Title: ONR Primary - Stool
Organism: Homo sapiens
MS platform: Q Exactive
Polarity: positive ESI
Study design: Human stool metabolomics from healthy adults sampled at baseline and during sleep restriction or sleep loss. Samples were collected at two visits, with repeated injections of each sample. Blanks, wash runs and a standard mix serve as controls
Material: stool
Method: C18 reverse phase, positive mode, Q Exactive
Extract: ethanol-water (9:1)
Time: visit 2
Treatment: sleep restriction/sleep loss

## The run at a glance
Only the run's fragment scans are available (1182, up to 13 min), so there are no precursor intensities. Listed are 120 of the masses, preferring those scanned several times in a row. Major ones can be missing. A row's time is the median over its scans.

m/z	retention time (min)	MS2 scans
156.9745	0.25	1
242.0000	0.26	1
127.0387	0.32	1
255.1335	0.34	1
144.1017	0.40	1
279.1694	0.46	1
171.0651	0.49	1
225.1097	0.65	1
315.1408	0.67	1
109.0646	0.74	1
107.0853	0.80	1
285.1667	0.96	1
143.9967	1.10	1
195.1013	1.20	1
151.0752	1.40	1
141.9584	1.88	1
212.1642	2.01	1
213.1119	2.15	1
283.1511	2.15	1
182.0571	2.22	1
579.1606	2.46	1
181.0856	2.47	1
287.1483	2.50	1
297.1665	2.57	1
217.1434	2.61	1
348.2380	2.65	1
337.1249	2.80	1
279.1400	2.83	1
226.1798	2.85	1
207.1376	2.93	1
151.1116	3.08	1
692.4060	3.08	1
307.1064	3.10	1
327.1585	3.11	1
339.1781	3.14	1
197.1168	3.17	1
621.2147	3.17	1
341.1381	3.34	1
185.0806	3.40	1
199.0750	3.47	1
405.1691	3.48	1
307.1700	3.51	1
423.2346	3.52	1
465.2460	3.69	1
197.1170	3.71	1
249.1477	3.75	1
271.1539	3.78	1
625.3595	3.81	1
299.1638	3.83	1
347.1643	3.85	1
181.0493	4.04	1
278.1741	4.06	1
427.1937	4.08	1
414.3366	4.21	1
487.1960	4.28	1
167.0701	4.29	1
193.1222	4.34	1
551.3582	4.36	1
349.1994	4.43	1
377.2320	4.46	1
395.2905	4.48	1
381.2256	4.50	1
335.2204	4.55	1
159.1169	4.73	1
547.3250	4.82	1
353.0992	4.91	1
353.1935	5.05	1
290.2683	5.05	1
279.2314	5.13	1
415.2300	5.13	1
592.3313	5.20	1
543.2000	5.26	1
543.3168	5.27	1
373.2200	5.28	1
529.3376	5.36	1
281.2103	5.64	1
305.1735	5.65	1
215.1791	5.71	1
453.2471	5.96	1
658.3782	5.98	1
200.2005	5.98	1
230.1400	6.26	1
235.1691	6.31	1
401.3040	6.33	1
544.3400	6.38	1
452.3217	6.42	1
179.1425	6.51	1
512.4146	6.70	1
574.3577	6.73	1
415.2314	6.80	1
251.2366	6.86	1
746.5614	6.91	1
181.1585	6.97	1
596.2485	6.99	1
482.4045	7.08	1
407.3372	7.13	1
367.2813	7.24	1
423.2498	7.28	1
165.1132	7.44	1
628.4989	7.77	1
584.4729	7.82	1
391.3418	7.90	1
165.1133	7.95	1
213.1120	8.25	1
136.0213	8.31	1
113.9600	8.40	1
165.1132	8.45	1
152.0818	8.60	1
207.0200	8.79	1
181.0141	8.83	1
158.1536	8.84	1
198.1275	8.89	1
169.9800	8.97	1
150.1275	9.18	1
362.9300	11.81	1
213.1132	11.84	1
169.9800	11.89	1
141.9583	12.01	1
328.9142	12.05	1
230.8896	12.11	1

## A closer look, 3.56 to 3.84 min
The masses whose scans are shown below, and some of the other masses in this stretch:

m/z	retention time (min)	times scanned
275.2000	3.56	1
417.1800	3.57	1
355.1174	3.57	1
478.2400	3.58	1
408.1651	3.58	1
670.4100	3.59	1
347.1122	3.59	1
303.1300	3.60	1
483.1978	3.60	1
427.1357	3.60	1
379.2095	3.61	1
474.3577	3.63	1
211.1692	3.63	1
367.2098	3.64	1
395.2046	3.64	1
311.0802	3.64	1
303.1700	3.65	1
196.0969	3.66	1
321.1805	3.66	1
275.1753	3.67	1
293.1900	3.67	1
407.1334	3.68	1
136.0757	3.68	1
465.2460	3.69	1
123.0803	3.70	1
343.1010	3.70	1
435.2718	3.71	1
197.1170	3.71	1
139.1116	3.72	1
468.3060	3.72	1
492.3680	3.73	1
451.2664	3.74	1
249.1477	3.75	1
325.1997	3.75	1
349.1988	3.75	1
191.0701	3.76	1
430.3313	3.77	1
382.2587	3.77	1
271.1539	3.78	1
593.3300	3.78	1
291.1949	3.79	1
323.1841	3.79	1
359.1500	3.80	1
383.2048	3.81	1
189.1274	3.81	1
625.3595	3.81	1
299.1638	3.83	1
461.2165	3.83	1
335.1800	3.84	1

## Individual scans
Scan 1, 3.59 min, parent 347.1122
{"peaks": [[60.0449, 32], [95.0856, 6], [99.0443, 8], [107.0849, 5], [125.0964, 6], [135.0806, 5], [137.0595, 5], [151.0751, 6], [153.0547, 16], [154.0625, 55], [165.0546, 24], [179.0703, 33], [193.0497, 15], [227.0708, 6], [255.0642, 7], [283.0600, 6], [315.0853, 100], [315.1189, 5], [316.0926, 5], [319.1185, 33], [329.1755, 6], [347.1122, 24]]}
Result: Ion C18H19O7+, likely [M+H]+ of C18H18O7; structure open. (p = 0.88).
Peak assignments:
  95.0856 = C7H11+
  99.0443 = C5H7O2+
  107.0849 = C8H11+
  125.0964 = C8H13O+
  135.0806 = C9H11O+
  137.0595 = C8H9O2+
  151.0751 = C9H11O2+
  153.0547 = C8H9O3+
  154.0625 = C8H10O3+•
  165.0546 = C9H9O3+
  179.0703 = C10H11O3+
  193.0497 = C10H9O4+
  227.0708 = C14H11O3+
  255.0642 = C15H11O4+
  283.0600 = C16H11O5+
  315.0853 = C17H15O6+
  319.1185 = C17H19O6+
  347.1122 = C18H19O7+ (precursor)

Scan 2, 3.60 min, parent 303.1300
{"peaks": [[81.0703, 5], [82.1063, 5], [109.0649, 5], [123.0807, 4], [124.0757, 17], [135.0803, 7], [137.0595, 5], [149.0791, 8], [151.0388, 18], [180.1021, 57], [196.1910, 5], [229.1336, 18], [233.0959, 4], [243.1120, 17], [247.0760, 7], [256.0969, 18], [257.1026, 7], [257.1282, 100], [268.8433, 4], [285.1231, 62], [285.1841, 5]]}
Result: By mass alone: 135.0803 C9H11O+, 124.0757 C7H10NO+, 81.0703 C6H9+. Formula: undetermined. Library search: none.

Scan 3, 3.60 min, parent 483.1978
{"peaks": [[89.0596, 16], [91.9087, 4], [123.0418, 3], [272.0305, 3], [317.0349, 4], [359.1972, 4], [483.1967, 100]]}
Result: By mass alone: 89.0596 C4H9O2+. Ranked ion formulas (unconfirmed): C25H32NaO8+ 0.37. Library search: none.

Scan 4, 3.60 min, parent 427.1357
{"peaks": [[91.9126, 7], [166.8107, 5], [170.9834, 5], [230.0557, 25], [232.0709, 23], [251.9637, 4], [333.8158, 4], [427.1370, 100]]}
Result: Tentative composition C21H24NaO8+. This scan alone may not settle the call. (p = 0.77).
Peak assignments:
  230.0557 = C11H11NaO4+•
  232.0709 = C11H13NaO4+•
  427.1370 = C21H24NaO8+ (precursor)
Possible structures for C21H24O8 [M+Na]+ (probability):
  0.06 armaosigenin, COc1cc(C(O)C(CO)Oc2c(OC)cc(C=CC=O)cc2OC)ccc1O
  0.04 COc1cc(C(=O)C(CO)Oc2c(OC)cc(C=CCO)cc2OC)ccc1O
  0.90 other

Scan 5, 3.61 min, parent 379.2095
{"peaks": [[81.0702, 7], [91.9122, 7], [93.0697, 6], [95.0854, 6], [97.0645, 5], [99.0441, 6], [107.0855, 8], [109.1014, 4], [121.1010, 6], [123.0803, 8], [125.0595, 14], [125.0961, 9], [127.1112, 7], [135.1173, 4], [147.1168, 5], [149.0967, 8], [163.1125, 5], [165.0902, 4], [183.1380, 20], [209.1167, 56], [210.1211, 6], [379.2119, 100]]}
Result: By mass alone: 147.1168 C11H15+, 135.1173 C10H15+, 127.1112 C8H15O+, 125.0961 C8H13O+, 125.0595 C7H9O2+, 123.0803 C8H11O+, 121.1010 C9H13+, 109.1014 C8H13+, 107.0855 C8H11+, 99.0441 C5H7O2+, 97.0645 C6H9O+, 95.0854 C7H11+, 93.0697 C7H9+, 81.0702 C6H9+. Formula: undetermined. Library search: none.

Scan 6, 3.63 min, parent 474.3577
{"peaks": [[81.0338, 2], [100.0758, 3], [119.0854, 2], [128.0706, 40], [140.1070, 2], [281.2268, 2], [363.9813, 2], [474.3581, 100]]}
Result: Tentative composition C29H48NO4+. (p = 0.90).
Peak assignments:
  81.0338 = C5H5O+
  100.0758 = C5H10NO+
  119.0854 = C9H11+
  128.0706 = C6H10NO2+
  140.1070 = C8H14NO+
  281.2268 = C21H29+
  474.3581 = C29H48NO4+ (precursor)

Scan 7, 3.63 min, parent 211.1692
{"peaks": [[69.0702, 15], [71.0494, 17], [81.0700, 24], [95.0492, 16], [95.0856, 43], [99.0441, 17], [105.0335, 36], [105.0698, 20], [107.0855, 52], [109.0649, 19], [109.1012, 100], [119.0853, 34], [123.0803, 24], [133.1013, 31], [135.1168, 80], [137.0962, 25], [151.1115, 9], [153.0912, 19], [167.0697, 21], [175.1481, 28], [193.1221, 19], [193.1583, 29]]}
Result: Composition C13H23O2+; not identified further. (p = 1.00).
Peak assignments:
  69.0702 = C5H9+
  71.0494 = C4H7O+
  81.0700 = C6H9+
  95.0492 = C6H7O+
  95.0856 = C7H11+
  99.0441 = C5H7O2+
  105.0698 = C8H9+
  107.0855 = C8H11+
  109.0649 = C7H9O+
  109.1012 = C8H13+
  123.0803 = C8H11O+
  133.1013 = C10H13+
  135.1168 = C10H15+
  137.0962 = C9H13O+
  151.1115 = C10H15O+
  153.0912 = C9H13O2+
  175.1481 = C13H19+
  193.1583 = C13H21O+

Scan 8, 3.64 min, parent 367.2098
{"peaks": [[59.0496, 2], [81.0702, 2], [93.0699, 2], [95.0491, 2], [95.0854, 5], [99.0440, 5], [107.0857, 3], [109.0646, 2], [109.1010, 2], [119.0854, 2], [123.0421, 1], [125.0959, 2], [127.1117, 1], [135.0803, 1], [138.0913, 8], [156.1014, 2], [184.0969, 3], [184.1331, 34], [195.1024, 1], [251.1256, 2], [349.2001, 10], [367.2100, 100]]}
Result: Tentative composition C18H32NaO6+. This scan alone may not settle the call.

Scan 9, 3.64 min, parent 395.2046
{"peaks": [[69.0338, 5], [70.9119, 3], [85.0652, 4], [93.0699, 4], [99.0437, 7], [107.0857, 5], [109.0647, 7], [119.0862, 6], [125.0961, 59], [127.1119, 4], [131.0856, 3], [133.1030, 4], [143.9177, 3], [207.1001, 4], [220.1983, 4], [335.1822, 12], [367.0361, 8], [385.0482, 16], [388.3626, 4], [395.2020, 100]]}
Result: By mass alone: 131.0856 C10H11+, 127.1119 C8H15O+, 125.0961 C8H13O+, 109.0647 C7H9O+, 107.0857 C8H11+, 99.0437 C5H7O2+, 93.0699 C7H9+, 85.0652 C5H9O+, 69.0338 C4H5O+. Formula: undetermined. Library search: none.

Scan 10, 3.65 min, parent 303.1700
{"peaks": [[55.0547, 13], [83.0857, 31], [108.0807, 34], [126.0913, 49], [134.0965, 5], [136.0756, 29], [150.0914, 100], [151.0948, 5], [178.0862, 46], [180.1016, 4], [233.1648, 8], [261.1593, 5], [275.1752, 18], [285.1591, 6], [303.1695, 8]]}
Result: Composition C17H23N2O3+; not identified further. (p = 0.99).
Peak assignments:
  55.0547 = C4H7+
  83.0857 = C6H11+
  108.0807 = C7H10N+
  126.0913 = C7H12NO+
  134.0965 = C9H12N+
  136.0756 = C8H10NO+
  150.0914 = C9H12NO+
  178.0862 = C10H12NO2+
  180.1016 = C10H14NO2+
  233.1648 = C14H21N2O+
  261.1593 = C15H21N2O2+
  275.1752 = C16H23N2O2+
  285.1591 = C17H21N2O2+
  303.1695 = C17H23N2O3+ (precursor)

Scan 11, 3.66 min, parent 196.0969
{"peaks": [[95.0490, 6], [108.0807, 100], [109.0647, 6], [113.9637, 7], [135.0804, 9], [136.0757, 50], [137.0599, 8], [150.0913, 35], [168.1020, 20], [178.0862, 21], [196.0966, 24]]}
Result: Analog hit: Vanylglycol | COc1cc(C(O)CO)ccc1O | [M+H-H2O]+ | delta +29.0265 | +CH3N. (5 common, 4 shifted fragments) That gives C10H14NO3+. Treat the relationship as a lead only.
Peak assignments:
  95.0490 = C6H7O+
  108.0807 = C7H10N+
  136.0757 = C8H10NO+
  137.0599 = C8H9O2+
  150.0913 = C9H12NO+
  178.0862 = C10H12NO2+
  196.0966 = C10H14NO3+ (precursor)

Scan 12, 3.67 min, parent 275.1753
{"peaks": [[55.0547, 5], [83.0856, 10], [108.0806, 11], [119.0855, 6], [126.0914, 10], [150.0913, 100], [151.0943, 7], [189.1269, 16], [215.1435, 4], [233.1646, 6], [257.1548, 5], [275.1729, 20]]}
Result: Tentative composition C16H23N2O2+. (p = 0.73).
Peak assignments:
  55.0547 = C4H7+
  83.0856 = C6H11+
  108.0806 = C7H10N+
  119.0855 = C9H11+
  126.0914 = C7H12NO+
  150.0913 = C9H12NO+
  189.1269 = C13H17O+
  215.1435 = C15H19O+
  233.1646 = C14H21N2O+
  275.1729 = C16H23N2O2+ (precursor)

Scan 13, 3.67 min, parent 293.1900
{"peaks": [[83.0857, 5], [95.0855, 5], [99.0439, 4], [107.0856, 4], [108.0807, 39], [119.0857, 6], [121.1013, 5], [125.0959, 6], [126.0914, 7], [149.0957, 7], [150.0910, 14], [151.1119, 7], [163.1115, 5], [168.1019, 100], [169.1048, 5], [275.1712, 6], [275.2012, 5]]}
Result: By mass alone: 149.0957 C10H13O+, 119.0857 C9H11+, 83.0857 C6H11+. Formula: undetermined. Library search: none.

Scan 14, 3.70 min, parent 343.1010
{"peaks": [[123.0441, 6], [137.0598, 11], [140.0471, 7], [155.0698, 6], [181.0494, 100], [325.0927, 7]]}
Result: Tentatively COc1cc(C(=O)OCC2OC(O)C(O)C(O)C2O)cc(OC)c1O or a related isomer (C15H20O10, [M+H-H2O]+). (p = 0.52).
Peak assignments:
  123.0441 = C7H7O2+
  137.0598 = C8H9O2+
  155.0698 = C8H11O3+
  181.0494 = C9H9O4+
  325.0927 = C15H17O8+
Possible structures for C15H20O10 [M+H-H2O]+ (probability):
  0.36 COc1cc(C(=O)OCC2OC(O)C(O)C(O)C2O)cc(OC)c1O
  0.04 Benzoic acid + 1O, 2MeO, O-Hex, COc1cc(C(=O)OC2OC(CO)C(O)C(O)C2O)cc(OC)c1O
  0.60 other

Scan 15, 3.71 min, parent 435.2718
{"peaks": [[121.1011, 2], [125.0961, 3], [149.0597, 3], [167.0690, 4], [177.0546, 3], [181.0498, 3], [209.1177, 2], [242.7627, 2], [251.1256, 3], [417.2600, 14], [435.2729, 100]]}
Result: By mass alone: 125.0961 C8H13O+, 121.1011 C9H13+. Ranked ion formulas (unconfirmed): C23H40NaO6+ 0.12. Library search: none.

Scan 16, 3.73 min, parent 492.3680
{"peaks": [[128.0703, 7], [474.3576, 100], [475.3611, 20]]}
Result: Ion C29H50NO5+, likely [M+H]+ of C29H49NO5; structure open. (p = 0.90).
Peak assignments:
  128.0703 = C6H10NO2+
  474.3576 = C29H48NO4+

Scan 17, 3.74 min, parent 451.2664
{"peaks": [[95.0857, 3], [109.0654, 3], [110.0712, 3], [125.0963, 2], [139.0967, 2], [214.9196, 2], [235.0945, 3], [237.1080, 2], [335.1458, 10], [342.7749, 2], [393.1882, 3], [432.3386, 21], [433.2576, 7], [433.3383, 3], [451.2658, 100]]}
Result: By mass alone: 125.0963 C8H13O+, 110.0712 C5H8N3+, 95.0857 C7H11+. Formula: undetermined. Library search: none.

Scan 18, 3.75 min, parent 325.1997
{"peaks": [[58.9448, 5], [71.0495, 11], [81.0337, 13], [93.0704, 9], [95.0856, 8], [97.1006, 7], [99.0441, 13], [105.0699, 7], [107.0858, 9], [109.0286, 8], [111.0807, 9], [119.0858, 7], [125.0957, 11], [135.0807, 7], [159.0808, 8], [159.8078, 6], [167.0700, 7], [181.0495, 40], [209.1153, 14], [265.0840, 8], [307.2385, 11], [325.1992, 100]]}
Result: Tentative composition C18H29O5+. This scan alone may not settle the call. (p = 0.77).
Peak assignments:
  71.0495 = C4H7O+
  81.0337 = C5H5O+
  93.0704 = C7H9+
  95.0856 = C7H11+
  97.1006 = C7H13+
  99.0441 = C5H7O2+
  105.0699 = C8H9+
  107.0858 = C8H11+
  109.0286 = C6H5O2+
  111.0807 = C7H11O+
  119.0858 = C9H11+
  125.0957 = C8H13O+
  135.0807 = C9H11O+
  159.0808 = C11H11O+
  167.0700 = C9H11O3+
  181.0495 = C9H9O4+
  325.1992 = C18H29O5+ (precursor)

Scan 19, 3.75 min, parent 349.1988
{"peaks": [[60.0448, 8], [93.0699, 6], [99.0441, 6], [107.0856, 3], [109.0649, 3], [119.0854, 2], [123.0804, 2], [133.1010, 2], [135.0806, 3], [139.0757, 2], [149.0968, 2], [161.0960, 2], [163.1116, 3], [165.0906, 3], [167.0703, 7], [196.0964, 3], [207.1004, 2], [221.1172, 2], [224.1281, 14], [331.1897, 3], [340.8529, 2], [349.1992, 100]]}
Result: Tentative composition C20H29O5+. This scan alone may not settle the call. (p = 0.77).
Peak assignments:
  93.0699 = C7H9+
  99.0441 = C5H7O2+
  107.0856 = C8H11+
  109.0649 = C7H9O+
  119.0854 = C9H11+
  123.0804 = C8H11O+
  133.1010 = C10H13+
  135.0806 = C9H11O+
  139.0757 = C8H11O2+
  149.0968 = C10H13O+
  161.0960 = C11H13O+
  163.1116 = C11H15O+
  165.0906 = C10H13O2+
  167.0703 = C9H11O3+
  221.1172 = C13H17O3+
  331.1897 = C20H27O4+
  349.1992 = C20H29O5+ (precursor)

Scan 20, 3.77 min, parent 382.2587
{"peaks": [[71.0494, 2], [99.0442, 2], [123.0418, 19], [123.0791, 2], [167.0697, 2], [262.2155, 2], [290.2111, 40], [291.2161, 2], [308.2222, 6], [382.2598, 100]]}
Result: Ion C21H36NO5+, likely [M+H]+ of C21H35NO5; structure open. (p = 0.72).
Peak assignments:
  71.0494 = C4H7O+
  99.0442 = C5H7O2+
  167.0697 = C9H11O3+
  262.2155 = C17H28NO+
  290.2111 = C18H28NO2+
  308.2222 = C18H30NO3+
  382.2598 = C21H36NO5+ (precursor)

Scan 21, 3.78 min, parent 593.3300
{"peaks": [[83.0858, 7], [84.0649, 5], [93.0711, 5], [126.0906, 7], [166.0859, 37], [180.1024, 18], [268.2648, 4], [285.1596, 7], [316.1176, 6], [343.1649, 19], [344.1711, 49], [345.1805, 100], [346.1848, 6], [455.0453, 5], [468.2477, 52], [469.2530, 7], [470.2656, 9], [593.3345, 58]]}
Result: Tentatively Urobilinogen, CCC1=C(C)C(Cc2[nH]c(Cc3[nH]c(CC4NC(=O)C(C)=C4CC)c(C)c3CCC(=O)O)c(CCC(=O)O)c2C)NC1=O (C33H44N4O6, [M+H]+). (p = 0.52).
Peak assignments:
  83.0858 = C6H11+
  126.0906 = C7H12NO+
  166.0859 = C9H12NO2+
  180.1024 = C10H14NO2+
  285.1596 = C17H21N2O2+
  316.1176 = C17H18NO5+
  343.1649 = C19H23N2O4+
  345.1805 = C19H25N2O4+
  468.2477 = C26H34N3O5+
  470.2656 = C26H36N3O5+
  593.3345 = C33H45N4O6+ (precursor)
Possible structures for C33H44N4O6 [M+H]+ (probability):
  0.52 Urobilinogen, CCC1=C(C)C(Cc2[nH]c(Cc3[nH]c(CC4NC(=O)C(C)=C4CC)c(C)c3CCC(=O)O)c(CCC(=O)O)c2C)NC1=O
  0.48 other

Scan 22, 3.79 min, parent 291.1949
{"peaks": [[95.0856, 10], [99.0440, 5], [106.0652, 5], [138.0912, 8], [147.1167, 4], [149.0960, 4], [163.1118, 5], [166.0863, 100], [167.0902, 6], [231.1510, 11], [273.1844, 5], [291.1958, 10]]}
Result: Composition C18H27O3+; not identified further. This scan alone may not settle the call. Much of the strong signal is not assigned to this ion.

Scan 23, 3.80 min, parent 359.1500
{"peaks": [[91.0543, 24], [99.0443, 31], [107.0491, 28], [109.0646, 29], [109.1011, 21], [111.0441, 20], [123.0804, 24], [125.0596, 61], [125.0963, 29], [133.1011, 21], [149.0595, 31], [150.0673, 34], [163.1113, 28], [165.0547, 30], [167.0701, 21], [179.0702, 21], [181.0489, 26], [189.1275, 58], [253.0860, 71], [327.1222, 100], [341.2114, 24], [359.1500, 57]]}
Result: By mass alone: 163.1113 C11H15O+, 133.1011 C10H13+, 125.0963 C8H13O+, 125.0596 C7H9O2+, 123.0804 C8H11O+, 111.0441 C6H7O2+, 109.1011 C8H13+, 109.0646 C7H9O+, 107.0491 C7H7O+, 99.0443 C5H7O2+, 91.0543 C7H7+. Formula: undetermined. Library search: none.

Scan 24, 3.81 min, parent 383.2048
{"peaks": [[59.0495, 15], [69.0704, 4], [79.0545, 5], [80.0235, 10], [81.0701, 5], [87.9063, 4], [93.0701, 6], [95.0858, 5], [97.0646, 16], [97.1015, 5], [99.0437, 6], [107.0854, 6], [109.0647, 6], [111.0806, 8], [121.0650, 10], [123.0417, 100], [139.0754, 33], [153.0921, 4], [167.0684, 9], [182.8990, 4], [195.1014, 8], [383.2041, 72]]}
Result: By mass alone: 139.0754 C8H11O2+, 121.0650 C8H9O+, 111.0806 C7H11O+, 109.0647 C7H9O+, 107.0854 C8H11+, 99.0437 C5H7O2+, 97.0646 C6H9O+, 93.0701 C7H9+, 79.0545 C6H7+, 59.0495 C3H7O+. Formula: undetermined. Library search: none.

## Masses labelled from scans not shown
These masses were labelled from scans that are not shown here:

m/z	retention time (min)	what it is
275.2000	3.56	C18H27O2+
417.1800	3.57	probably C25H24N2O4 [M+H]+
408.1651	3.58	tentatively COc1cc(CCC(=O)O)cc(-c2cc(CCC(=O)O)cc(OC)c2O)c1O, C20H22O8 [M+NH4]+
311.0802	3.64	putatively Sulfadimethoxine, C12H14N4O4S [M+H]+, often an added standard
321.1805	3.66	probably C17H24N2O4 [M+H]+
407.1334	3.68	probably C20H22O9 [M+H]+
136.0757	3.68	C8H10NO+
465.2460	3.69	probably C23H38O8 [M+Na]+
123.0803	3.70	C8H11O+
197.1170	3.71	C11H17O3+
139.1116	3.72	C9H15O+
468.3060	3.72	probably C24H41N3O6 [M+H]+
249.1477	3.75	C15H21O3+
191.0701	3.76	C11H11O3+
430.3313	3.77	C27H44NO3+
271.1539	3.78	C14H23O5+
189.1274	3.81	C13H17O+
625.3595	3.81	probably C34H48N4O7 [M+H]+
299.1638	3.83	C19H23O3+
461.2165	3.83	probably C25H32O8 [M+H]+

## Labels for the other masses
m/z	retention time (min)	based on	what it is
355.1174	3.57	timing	probably [M+H-2H2O]+ of the molecule that gives 408.1651 (C20H22O8)
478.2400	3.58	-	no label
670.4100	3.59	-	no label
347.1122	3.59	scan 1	probably C18H18O7 [M+H]+
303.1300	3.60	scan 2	no label
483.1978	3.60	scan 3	no label
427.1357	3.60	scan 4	tentatively C21H24NaO8+
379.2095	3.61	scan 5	no label
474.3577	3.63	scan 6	tentatively C29H48NO4+
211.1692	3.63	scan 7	C13H23O2+
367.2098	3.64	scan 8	tentatively C18H32NaO6+
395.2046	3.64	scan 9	no label
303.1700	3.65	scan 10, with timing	probably [M+H-H2O]+ of the molecule that gives 321.1805 (C17H24N2O4)
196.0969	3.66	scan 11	C10H14NO3+
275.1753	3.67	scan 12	tentatively C16H23N2O2+
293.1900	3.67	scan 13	no label
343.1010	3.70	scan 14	tentatively COc1cc(C(=O)OCC2OC(O)C(O)C(O)C2O)cc(OC)c1O or an isomer, C15H20O10 [M+H-H2O]+
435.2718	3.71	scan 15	no label
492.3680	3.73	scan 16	probably C29H49NO5 [M+H]+
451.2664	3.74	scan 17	no label
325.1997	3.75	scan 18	tentatively C18H29O5+
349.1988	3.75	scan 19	tentatively C20H29O5+
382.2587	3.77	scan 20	probably C21H35NO5 [M+H]+
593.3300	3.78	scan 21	tentatively Urobilinogen, C33H44N4O6 [M+H]+
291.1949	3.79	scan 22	probably C18H27O3+ (the spectrum may be mixed)
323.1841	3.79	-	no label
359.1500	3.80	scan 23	no label
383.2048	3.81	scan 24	no label
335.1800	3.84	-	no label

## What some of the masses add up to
- At 3.58 min, 2 masses probably come from one molecule, tentatively COc1cc(CCC(=O)O)cc(-c2cc(CCC(=O)O)cc(OC)c2O)c1O (C20H22O8): 408.1651 [M+NH4]+ and 355.1174 [M+H-2H2O]+.
- At 3.66 min, 2 masses probably come from one molecule, C17H24N2O4: 321.1805 [M+H]+ and 303.1700 [M+H-H2O]+.